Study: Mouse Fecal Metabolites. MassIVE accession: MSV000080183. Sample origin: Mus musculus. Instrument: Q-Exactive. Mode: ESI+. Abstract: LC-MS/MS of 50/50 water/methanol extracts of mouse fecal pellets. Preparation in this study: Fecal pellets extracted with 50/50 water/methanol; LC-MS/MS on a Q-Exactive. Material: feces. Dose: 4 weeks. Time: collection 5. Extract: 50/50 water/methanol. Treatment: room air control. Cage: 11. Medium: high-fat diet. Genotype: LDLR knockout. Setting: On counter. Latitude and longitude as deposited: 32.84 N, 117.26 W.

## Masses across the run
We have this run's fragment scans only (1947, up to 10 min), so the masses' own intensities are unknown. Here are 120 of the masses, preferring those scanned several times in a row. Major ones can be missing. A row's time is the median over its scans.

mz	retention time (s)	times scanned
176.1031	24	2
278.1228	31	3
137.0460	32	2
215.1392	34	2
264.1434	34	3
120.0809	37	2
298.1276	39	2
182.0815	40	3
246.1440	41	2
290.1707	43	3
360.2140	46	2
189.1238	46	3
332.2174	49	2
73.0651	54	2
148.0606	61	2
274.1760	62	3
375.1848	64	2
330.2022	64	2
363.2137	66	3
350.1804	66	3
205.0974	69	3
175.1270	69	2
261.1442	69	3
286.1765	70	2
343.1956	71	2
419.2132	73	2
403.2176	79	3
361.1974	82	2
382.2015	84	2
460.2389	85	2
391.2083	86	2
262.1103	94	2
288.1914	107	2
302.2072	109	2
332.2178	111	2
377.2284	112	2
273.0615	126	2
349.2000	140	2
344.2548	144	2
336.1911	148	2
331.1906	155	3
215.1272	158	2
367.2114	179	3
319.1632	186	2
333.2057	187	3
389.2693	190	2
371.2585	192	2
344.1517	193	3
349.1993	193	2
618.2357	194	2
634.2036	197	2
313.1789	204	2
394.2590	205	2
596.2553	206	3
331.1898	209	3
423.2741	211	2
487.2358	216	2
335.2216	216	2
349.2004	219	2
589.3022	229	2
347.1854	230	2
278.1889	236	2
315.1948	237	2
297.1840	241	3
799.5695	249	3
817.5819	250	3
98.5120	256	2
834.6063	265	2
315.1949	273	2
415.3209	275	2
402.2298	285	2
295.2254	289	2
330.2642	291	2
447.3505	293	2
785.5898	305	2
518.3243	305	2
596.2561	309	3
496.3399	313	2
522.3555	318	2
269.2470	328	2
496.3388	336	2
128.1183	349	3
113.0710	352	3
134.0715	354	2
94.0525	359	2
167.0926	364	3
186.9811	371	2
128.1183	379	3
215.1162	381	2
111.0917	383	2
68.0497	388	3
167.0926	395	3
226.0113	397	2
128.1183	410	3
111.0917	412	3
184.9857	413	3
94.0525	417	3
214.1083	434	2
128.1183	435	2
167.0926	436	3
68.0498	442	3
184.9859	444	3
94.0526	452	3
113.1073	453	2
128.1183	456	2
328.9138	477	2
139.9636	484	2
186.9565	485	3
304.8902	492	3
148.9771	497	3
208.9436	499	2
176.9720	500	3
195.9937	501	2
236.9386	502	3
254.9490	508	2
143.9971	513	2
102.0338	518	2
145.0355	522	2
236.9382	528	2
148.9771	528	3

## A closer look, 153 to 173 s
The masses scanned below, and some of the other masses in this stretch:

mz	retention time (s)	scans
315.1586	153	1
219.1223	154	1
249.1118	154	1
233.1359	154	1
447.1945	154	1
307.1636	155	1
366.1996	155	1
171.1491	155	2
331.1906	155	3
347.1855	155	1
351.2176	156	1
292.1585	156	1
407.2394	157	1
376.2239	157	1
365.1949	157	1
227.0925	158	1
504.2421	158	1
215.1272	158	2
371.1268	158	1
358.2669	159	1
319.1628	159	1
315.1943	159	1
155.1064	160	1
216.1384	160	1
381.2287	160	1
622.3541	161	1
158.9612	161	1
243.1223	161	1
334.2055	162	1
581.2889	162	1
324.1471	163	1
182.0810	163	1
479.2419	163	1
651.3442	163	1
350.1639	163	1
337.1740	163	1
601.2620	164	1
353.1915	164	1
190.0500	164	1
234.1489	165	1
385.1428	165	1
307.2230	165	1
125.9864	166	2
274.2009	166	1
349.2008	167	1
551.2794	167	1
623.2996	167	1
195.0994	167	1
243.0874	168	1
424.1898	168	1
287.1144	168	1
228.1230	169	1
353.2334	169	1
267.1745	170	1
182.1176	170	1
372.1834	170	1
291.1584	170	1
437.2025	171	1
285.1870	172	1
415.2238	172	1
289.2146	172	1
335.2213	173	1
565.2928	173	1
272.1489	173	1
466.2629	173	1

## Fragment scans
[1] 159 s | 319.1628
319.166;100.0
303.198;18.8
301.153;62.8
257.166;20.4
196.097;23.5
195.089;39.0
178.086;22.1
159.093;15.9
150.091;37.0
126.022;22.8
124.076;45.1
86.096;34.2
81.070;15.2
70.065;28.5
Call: Mass differences fit H2O to 301.153. By mass alone: 86.096 C5H12N+, 81.070 C6H9+, 70.065 C4H8N+. Possible markers: 86.096 (leucine or isoleucine immonium), 70.065 (proline immonium). Ranked ion formulas (unconfirmed): C17H23N2O4+ 0.48. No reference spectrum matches.

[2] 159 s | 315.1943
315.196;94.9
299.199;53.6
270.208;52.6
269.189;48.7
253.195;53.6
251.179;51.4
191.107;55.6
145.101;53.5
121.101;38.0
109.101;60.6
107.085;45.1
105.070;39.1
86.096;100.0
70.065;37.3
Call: Mass differences fit CH2O2 to 269.189, CH2O2 + H2O to 251.179. By mass alone: 145.101 C11H13+, 121.101 C9H13+, 109.101 C8H13+, 107.085 C8H11+, 105.070 C8H9+, 86.096 C5H12N+, 70.065 C4H8N+. Possible markers: 86.096 (leucine or isoleucine immonium), 70.065 (proline immonium). No confident formula. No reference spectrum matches.

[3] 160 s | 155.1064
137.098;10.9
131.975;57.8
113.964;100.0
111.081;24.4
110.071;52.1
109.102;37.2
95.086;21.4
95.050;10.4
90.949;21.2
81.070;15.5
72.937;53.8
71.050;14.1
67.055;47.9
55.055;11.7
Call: Ion C9H15O2+, likely [M+H]+ of C9H14O2; structure open.

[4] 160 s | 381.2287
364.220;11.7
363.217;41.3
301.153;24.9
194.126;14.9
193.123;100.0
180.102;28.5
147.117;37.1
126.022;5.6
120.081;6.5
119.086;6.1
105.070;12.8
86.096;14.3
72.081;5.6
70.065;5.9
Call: By mass alone: 147.117 C11H15+, 120.081 C8H10N+, 119.086 C9H11+, 105.070 C8H9+, 86.096 C5H12N+, 72.081 C4H10N+, 70.065 C4H8N+. Ranked ion formulas (unconfirmed): C22H29N4O2+ 0.49. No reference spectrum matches.

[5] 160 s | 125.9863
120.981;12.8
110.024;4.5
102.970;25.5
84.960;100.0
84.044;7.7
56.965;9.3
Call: Likely calcium adduct ion: CaC3H4NO2+.

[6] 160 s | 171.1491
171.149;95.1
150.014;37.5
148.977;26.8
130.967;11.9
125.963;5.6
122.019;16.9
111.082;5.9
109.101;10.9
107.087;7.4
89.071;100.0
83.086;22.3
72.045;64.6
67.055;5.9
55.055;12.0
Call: [M+H]+ of C9H18N2O; best candidate, uncertain: 3-Cyclohexyl-1,1-dimethylurea, CN(C)C(=O)NC1CCCCC1.
Possible structures for C9H18N2O [M+H]+ (probability): 3-Cyclohexyl-1,1-dimethylurea, CN(C)C(=O)NC1CCCCC1, p=61% | not listed, p=39%
Peak assignments: 55.055 C4H7+ | 67.055 C5H7+ | 72.045 C3H6NO+ (loss of C6H13N) | 83.086 C6H11+ (loss of C3H8N2O) | 89.071 C3H9N2O+ (loss of C6H10) | 107.087 C8H11+ | 109.101 C8H13+ (loss of CH6N2O) | 111.082 C7H11O+ (loss of C2H8N2) | 171.149 C9H19N2O+ precursor

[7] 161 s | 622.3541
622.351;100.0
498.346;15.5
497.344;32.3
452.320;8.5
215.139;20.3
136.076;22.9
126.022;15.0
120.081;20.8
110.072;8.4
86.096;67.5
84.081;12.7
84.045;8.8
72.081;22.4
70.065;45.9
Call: By mass alone: 120.081 C8H10N+, 86.096 C5H12N+, 84.081 C5H10N+, 84.045 C4H6NO+, 72.081 C4H10N+, 70.065 C4H8N+. Possible markers: 120.081 (phenylalanine immonium), 86.096 (leucine or isoleucine immonium), 84.081 (lysine or pipecolate immonium). No confident formula. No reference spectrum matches.

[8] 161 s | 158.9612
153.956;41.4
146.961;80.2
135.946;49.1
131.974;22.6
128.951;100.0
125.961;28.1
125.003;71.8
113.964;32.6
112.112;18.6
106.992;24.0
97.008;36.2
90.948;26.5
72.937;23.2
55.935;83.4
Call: Likely inorganic or metal-containing ion.

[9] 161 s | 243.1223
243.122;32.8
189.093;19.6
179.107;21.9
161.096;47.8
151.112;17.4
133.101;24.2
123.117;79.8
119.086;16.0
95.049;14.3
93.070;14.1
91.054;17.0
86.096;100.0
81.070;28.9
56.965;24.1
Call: Mass differences fit CH2O2 + H2O to 179.107, C6H10O5 to 81.070. By mass alone: 133.101 C10H13+, 123.117 C9H15+, 119.086 C9H11+, 93.070 C7H9+, 91.054 C7H7+, 86.096 C5H12N+, 81.070 C6H9+. Possible markers: 91.054 (benzyl or tropylium), 86.096 (leucine or isoleucine immonium). No confident formula. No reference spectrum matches.

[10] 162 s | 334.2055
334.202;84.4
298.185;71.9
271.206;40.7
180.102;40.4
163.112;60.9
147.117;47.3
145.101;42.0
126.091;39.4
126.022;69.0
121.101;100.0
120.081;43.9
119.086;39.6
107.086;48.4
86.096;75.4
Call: Mass differences fit 2 H2O to 298.185. By mass alone: 147.117 C11H15+, 145.101 C11H13+, 121.101 C9H13+, 120.081 C8H10N+, 119.086 C9H11+, 107.086 C8H11+, 86.096 C5H12N+. Possible markers: 120.081 (phenylalanine immonium), 86.096 (leucine or isoleucine immonium). Ranked ion formulas (unconfirmed): C16H32NO4S+ 0.21. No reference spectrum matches.

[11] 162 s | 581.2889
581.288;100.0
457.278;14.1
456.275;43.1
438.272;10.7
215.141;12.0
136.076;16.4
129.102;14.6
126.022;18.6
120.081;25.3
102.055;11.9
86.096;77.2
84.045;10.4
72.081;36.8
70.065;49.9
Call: By mass alone: 120.081 C8H10N+, 102.055 C4H8NO2+, 86.096 C5H12N+, 84.045 C4H6NO+, 72.081 C4H10N+, 70.065 C4H8N+. Possible markers: 120.081 (phenylalanine immonium), 86.096 (leucine or isoleucine immonium), 70.065 (proline immonium). No confident formula. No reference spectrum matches.

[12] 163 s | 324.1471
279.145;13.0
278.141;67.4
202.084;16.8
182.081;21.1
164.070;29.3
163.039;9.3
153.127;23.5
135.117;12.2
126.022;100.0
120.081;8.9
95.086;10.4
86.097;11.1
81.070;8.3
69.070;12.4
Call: Ion C13H26NO6S+, likely [M+H]+ of C13H25NO6S; structure open.
Possible structures for C13H25NO6S [M+H]+ (probability): O=C(O)CCCCCCCCCC(=O)NCCS(=O)(=O)O (in silico), p=14% | not listed, p=86%
Peak assignments: 69.070 C5H9+ | 81.070 C6H9+ | 86.097 C5H12N+ | 95.086 C7H11+ | 120.081 C8H10N+ | 126.022 C2H8NO3S+ | 135.117 C10H15+ | 153.127 C10H17O+ | 163.039 C9H7O3+ | 164.070 C9H10NO2+ | 278.141 C12H24NO4S+ (loss of CH2O2)

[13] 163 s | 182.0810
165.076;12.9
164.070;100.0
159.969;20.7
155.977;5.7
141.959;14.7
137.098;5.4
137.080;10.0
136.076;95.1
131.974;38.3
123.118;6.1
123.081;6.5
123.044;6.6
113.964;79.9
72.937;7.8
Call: Ion C9H12NO3+, likely [M+H]+ of C9H11NO3; structure open.
Peak assignments: 123.044 C7H7O2+ (loss of C2H5NO) | 123.081 C8H11O+ (loss of CHNO2) | 136.076 C8H10NO+ (loss of CH2O2) | 164.070 C9H10NO2+ (loss of H2O)

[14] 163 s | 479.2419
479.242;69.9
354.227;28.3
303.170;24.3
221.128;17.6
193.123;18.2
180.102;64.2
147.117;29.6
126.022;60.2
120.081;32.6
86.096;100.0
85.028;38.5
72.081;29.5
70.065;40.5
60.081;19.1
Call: By mass alone: 147.117 C11H15+, 120.081 C8H10N+, 86.096 C5H12N+, 85.028 C4H5O2+, 72.081 C4H10N+, 70.065 C4H8N+, 60.081 C3H10N+. Possible markers: 120.081 (phenylalanine immonium), 86.096 (leucine or isoleucine immonium), 85.028 (the acylcarnitine marker). Ranked ion formulas (unconfirmed): C21H39N2O8S+ 0.09. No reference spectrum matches.

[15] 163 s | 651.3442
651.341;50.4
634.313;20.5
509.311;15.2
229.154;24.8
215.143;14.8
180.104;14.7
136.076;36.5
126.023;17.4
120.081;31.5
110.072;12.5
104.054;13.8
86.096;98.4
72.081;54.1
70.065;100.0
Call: By mass alone: 120.081 C8H10N+, 86.096 C5H12N+, 72.081 C4H10N+, 70.065 C4H8N+. Possible markers: 120.081 (phenylalanine immonium), 86.096 (leucine or isoleucine immonium), 70.065 (proline immonium). No confident formula. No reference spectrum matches.

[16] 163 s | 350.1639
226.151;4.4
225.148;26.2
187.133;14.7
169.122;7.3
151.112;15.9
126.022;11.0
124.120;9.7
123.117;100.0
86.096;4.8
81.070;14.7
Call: By mass alone: 123.117 C9H15+, 81.070 C6H9+. Ranked ion formulas (unconfirmed): C15H28NO6S+ 0.18. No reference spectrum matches.

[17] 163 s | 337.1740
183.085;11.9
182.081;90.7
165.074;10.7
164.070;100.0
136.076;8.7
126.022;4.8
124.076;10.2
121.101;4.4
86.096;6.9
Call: Ion C17H25N2O5+, likely [M+H]+ of C17H24N2O5; structure open. A better scan would help confirm this.
Peak assignments: 86.096 C5H12N+ | 121.101 C9H13+ | 124.076 C7H10NO+ | 136.076 C8H10NO+ | 164.070 C9H10NO2+ | 182.081 C9H12NO3+

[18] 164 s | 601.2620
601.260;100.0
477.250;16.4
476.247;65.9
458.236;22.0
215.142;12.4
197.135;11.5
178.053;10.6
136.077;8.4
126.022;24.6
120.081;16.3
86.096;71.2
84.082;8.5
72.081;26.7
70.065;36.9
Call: By mass alone: 120.081 C8H10N+, 86.096 C5H12N+, 84.082 C5H10N+, 72.081 C4H10N+, 70.065 C4H8N+. Possible markers: 120.081 (phenylalanine immonium), 86.096 (leucine or isoleucine immonium), 70.065 (proline immonium). No confident formula. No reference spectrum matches.

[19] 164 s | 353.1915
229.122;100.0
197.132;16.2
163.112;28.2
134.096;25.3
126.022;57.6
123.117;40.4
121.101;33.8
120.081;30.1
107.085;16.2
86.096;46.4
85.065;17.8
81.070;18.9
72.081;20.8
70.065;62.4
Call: By mass alone: 134.096 C9H12N+, 123.117 C9H15+, 121.101 C9H13+, 120.081 C8H10N+, 107.085 C8H11+, 86.096 C5H12N+, 81.070 C6H9+, 72.081 C4H10N+, 70.065 C4H8N+. Possible markers: 120.081 (phenylalanine immonium), 86.096 (leucine or isoleucine immonium), 70.065 (proline immonium). No confident formula. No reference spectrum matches.

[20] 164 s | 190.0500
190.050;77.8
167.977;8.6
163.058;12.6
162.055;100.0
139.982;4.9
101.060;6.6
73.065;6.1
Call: Ion C10H8NO3+, likely [M+H]+ of C10H7NO3; structure open. A better scan would help confirm this.
Possible structures for C10H7NO3 [M+H]+ (probability): (8-hydroxyquinolin-2-yl) formate, O=COc1ccc2cccc(O)c2n1, p=4% | 8-hydroxy-2-quinolinecarboxylic acid, O=C(O)c1ccc2cccc(O)c2n1, p=4% | (7-hydroxyquinolin-2-yl) formate, O=COc1ccc2ccc(O)cc2n1, p=3% | not listed, p=89%
Peak assignments: 162.055 C9H8NO2+ (loss of CO) | 190.050 C10H8NO3+ precursor

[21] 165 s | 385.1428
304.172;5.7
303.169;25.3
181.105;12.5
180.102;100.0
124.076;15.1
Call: Ranked ion formulas (unconfirmed): C17H25N2O6S+ 0.22. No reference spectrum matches.

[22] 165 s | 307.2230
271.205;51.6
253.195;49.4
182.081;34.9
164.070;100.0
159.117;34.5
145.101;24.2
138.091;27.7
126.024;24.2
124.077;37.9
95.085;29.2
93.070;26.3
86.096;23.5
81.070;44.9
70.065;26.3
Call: By mass alone: 95.085 C7H11+, 93.070 C7H9+, 86.096 C5H12N+, 81.070 C6H9+, 70.065 C4H8N+. Possible markers: 86.096 (leucine or isoleucine immonium), 70.065 (proline immonium). No confident formula. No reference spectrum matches.

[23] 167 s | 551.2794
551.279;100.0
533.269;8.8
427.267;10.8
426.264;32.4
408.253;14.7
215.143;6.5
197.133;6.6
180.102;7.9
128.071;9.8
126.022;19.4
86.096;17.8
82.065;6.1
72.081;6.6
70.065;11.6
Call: Mass differences fit H2O to 533.269. By mass alone: 86.096 C5H12N+, 82.065 C5H8N+, 72.081 C4H10N+, 70.065 C4H8N+. Possible markers: 86.096 (leucine or isoleucine immonium), 70.065 (proline immonium). No confident formula. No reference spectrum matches.

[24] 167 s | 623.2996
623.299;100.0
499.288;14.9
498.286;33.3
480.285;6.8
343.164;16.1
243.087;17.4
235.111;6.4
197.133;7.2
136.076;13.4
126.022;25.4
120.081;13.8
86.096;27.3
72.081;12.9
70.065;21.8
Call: Tentative composition C28H43N6O10+. This spectrum alone may not be enough to confirm it.
Peak assignments: 70.065 C4H8N+ | 72.081 C4H10N+ | 86.096 C5H12N+ | 120.081 C8H10N+ | 136.076 C8H10NO+ | 197.133 C15H17+ | 235.111 C17H15O+ | 343.164 C19H23N2O4+ | 498.286 C27H38N4O5+• | 623.299 C28H43N6O10+ precursor

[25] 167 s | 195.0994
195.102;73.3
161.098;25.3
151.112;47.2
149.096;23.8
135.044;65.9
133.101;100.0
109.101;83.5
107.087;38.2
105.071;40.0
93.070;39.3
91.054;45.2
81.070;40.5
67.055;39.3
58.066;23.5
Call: By mass alone: 109.101 C8H13+, 81.070 C6H9+, 67.055 C5H7+, 58.066 C3H8N+. No confident formula. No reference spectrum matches.

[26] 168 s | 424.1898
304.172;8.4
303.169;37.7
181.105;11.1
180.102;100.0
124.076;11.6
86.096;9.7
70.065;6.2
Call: By mass alone: 86.096 C5H12N+, 70.065 C4H8N+. Ranked ion formulas (unconfirmed): C20H30N3O5S+ 0.19. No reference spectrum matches.

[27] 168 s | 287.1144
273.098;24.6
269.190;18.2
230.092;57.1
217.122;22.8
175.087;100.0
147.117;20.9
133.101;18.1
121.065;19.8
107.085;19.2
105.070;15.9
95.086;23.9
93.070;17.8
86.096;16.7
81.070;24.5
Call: Ion C14H15N4O3+, likely [M+H]+ of C14H14N4O3; structure open. Class: Pteridines and derivatives. A better scan would help confirm this.
Possible structures for C14H14N4O3 [M+H]+ (probability): 10-(methoxymethyl)-7,8-dimethylbenzo[g]pteridine-2,4-dione, COCn1c2nc(=O)[nH]c(=O)c-2nc2cc(C)c(C)cc21, p=26% | 10-(2-hydroxyethyl)-7,8-dimethylbenzo[g]pteridine-2,4-dione, Cc1cc2nc3c(=O)[nH]c(=O)nc-3n(CCO)c2cc1C, p=7% | COCn1c(=O)nc(O)c2nc3cc(C)c(C)cc3nc21 (in silico), p=4% | not listed, p=63%
Peak assignments: 81.070 C6H9+ | 93.070 C7H9+ | 95.086 C7H11+ | 105.070 C8H9+ | 107.085 C8H11+ | 121.065 C8H9O+ | 133.101 C10H13+ | 147.117 C11H15+ | 175.087 C10H11N2O+ | 217.122 C12H15N3O+• | 230.092 C12H12N3O2+ (loss of C2H3NO) | 273.098 C13H13N4O3+ (loss of CH2)

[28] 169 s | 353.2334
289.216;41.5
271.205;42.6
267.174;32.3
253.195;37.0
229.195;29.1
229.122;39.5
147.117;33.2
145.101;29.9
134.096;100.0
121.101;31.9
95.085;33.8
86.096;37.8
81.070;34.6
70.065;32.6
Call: By mass alone: 147.117 C11H15+, 145.101 C11H13+, 134.096 C9H12N+, 121.101 C9H13+, 95.085 C7H11+, 86.096 C5H12N+, 81.070 C6H9+, 70.065 C4H8N+. Possible markers: 86.096 (leucine or isoleucine immonium), 70.065 (proline immonium). Ranked ion formulas (unconfirmed): C21H29N4O+ 0.23. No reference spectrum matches.

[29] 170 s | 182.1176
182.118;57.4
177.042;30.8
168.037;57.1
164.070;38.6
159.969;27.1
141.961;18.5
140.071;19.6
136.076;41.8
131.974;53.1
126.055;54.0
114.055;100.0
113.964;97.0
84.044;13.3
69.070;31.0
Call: Ion C10H16NO2+, likely [M+H]+ of C10H15NO2; structure open. Much of the strong signal is not assigned to this ion.

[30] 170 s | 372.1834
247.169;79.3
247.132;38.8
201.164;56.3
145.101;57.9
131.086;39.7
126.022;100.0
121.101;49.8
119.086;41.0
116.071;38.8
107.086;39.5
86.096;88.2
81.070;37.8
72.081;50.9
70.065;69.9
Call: A weak lead: FA 16:4;O amide of taurine, C18H29NO5S, [M+H]+.
Peak assignments: 70.065 C4H8N+ | 72.081 C4H10N+ | 81.070 C6H9+ | 86.096 C5H12N+ | 107.086 C8H11+ | 116.071 C5H10NO2+ | 119.086 C9H11+ | 121.101 C9H13+ | 126.022 C2H8NO3S+ | 131.086 C10H11+ | 145.101 C11H13+ | 201.164 C15H21+ | 247.132 C15H19O3+ | 247.169 C16H23O2+

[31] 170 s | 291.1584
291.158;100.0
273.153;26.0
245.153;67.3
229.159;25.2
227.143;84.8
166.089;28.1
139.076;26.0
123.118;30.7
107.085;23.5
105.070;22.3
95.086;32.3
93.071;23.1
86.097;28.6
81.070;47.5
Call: Mass differences fit CH2O2 to 245.153, CH2O2 + H2O to 227.143. By mass alone: 107.085 C8H11+, 105.070 C8H9+, 95.086 C7H11+, 93.071 C7H9+, 86.097 C5H12N+, 81.070 C6H9+. Possible markers: 86.097 (leucine or isoleucine immonium). No confident formula. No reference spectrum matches.

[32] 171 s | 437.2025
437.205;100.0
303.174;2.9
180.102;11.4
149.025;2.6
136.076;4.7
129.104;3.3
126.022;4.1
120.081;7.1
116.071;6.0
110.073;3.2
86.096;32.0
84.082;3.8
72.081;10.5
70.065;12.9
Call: Ion C23H30N2NaO5+, likely [M+Na]+ of C23H30N2O5; structure open. Class: Phenols. This ion alone may not settle the call.
Peak assignments: 70.065 C4H8N+ | 72.081 C4H10N+ | 84.082 C5H10N+ | 86.096 C5H12N+ | 116.071 C5H10NO2+ | 120.081 C8H10N+ | 136.076 C8H10NO+ | 180.102 C10H14NO2+ | 303.174 C22H23O+ | 437.205 C23H30N2NaO5+ precursor

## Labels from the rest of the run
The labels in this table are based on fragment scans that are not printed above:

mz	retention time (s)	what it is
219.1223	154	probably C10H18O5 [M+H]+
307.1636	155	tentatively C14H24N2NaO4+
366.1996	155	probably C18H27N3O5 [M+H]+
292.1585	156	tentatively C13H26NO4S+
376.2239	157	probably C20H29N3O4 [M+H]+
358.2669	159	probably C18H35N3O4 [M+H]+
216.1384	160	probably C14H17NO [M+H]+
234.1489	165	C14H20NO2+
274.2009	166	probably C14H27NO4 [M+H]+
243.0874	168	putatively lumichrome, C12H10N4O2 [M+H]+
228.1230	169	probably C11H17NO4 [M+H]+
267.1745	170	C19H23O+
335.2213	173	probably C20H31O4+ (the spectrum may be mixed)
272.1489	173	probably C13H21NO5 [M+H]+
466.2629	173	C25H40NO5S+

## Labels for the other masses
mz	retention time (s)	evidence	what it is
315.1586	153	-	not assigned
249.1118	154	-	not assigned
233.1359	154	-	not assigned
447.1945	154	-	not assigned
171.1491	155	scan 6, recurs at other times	tentatively 3-Cyclohexyl-1,1-dimethylurea, C9H18N2O [M+H]+ (perhaps background, or a peak's tail)
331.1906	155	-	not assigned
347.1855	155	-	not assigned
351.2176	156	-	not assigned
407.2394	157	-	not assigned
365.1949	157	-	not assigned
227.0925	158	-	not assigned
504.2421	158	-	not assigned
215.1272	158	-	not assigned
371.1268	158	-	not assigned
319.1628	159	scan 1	not assigned
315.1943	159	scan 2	not assigned
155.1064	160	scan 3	probably C9H14O2 [M+H]+
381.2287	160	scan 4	not assigned
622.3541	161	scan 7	not assigned
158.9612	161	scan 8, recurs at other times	probably an inorganic or metal-containing ion (perhaps background, or a peak's tail)
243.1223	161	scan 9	not assigned
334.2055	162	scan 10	not assigned
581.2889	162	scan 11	not assigned
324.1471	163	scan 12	probably C13H25NO6S [M+H]+
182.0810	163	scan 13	probably C9H11NO3 [M+H]+
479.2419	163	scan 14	not assigned
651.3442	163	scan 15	not assigned
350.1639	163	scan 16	not assigned
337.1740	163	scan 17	probably C17H24N2O5 [M+H]+
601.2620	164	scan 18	not assigned
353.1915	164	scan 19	not assigned
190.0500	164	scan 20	probably C10H7NO3 [M+H]+
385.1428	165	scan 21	not assigned
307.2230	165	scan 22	not assigned
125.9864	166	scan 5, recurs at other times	probably a calcium adduct ion (perhaps background, or a peak's tail)
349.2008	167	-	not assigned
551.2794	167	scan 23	not assigned
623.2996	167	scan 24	tentatively C28H43N6O10+
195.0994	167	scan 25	not assigned
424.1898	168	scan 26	not assigned
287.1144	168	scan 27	probably C14H14N4O3 [M+H]+
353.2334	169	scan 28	not assigned
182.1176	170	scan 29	probably C10H15NO2 [M+H]+ (the spectrum may be mixed)
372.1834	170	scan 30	tentatively FA 16:4;O amide of taurine, C18H29NO5S [M+H]+
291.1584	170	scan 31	not assigned
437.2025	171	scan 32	probably C23H30N2O5 [M+Na]+
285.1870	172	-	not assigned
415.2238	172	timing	probably [M+H]+ of the molecule that gives 437.2025 (C23H30N2O5)
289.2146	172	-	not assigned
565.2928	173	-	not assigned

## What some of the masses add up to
- At 171 s, 2 masses probably come from one molecule, C23H30N2O5: 437.2025 [M+Na]+ and 415.2238 [M+H]+.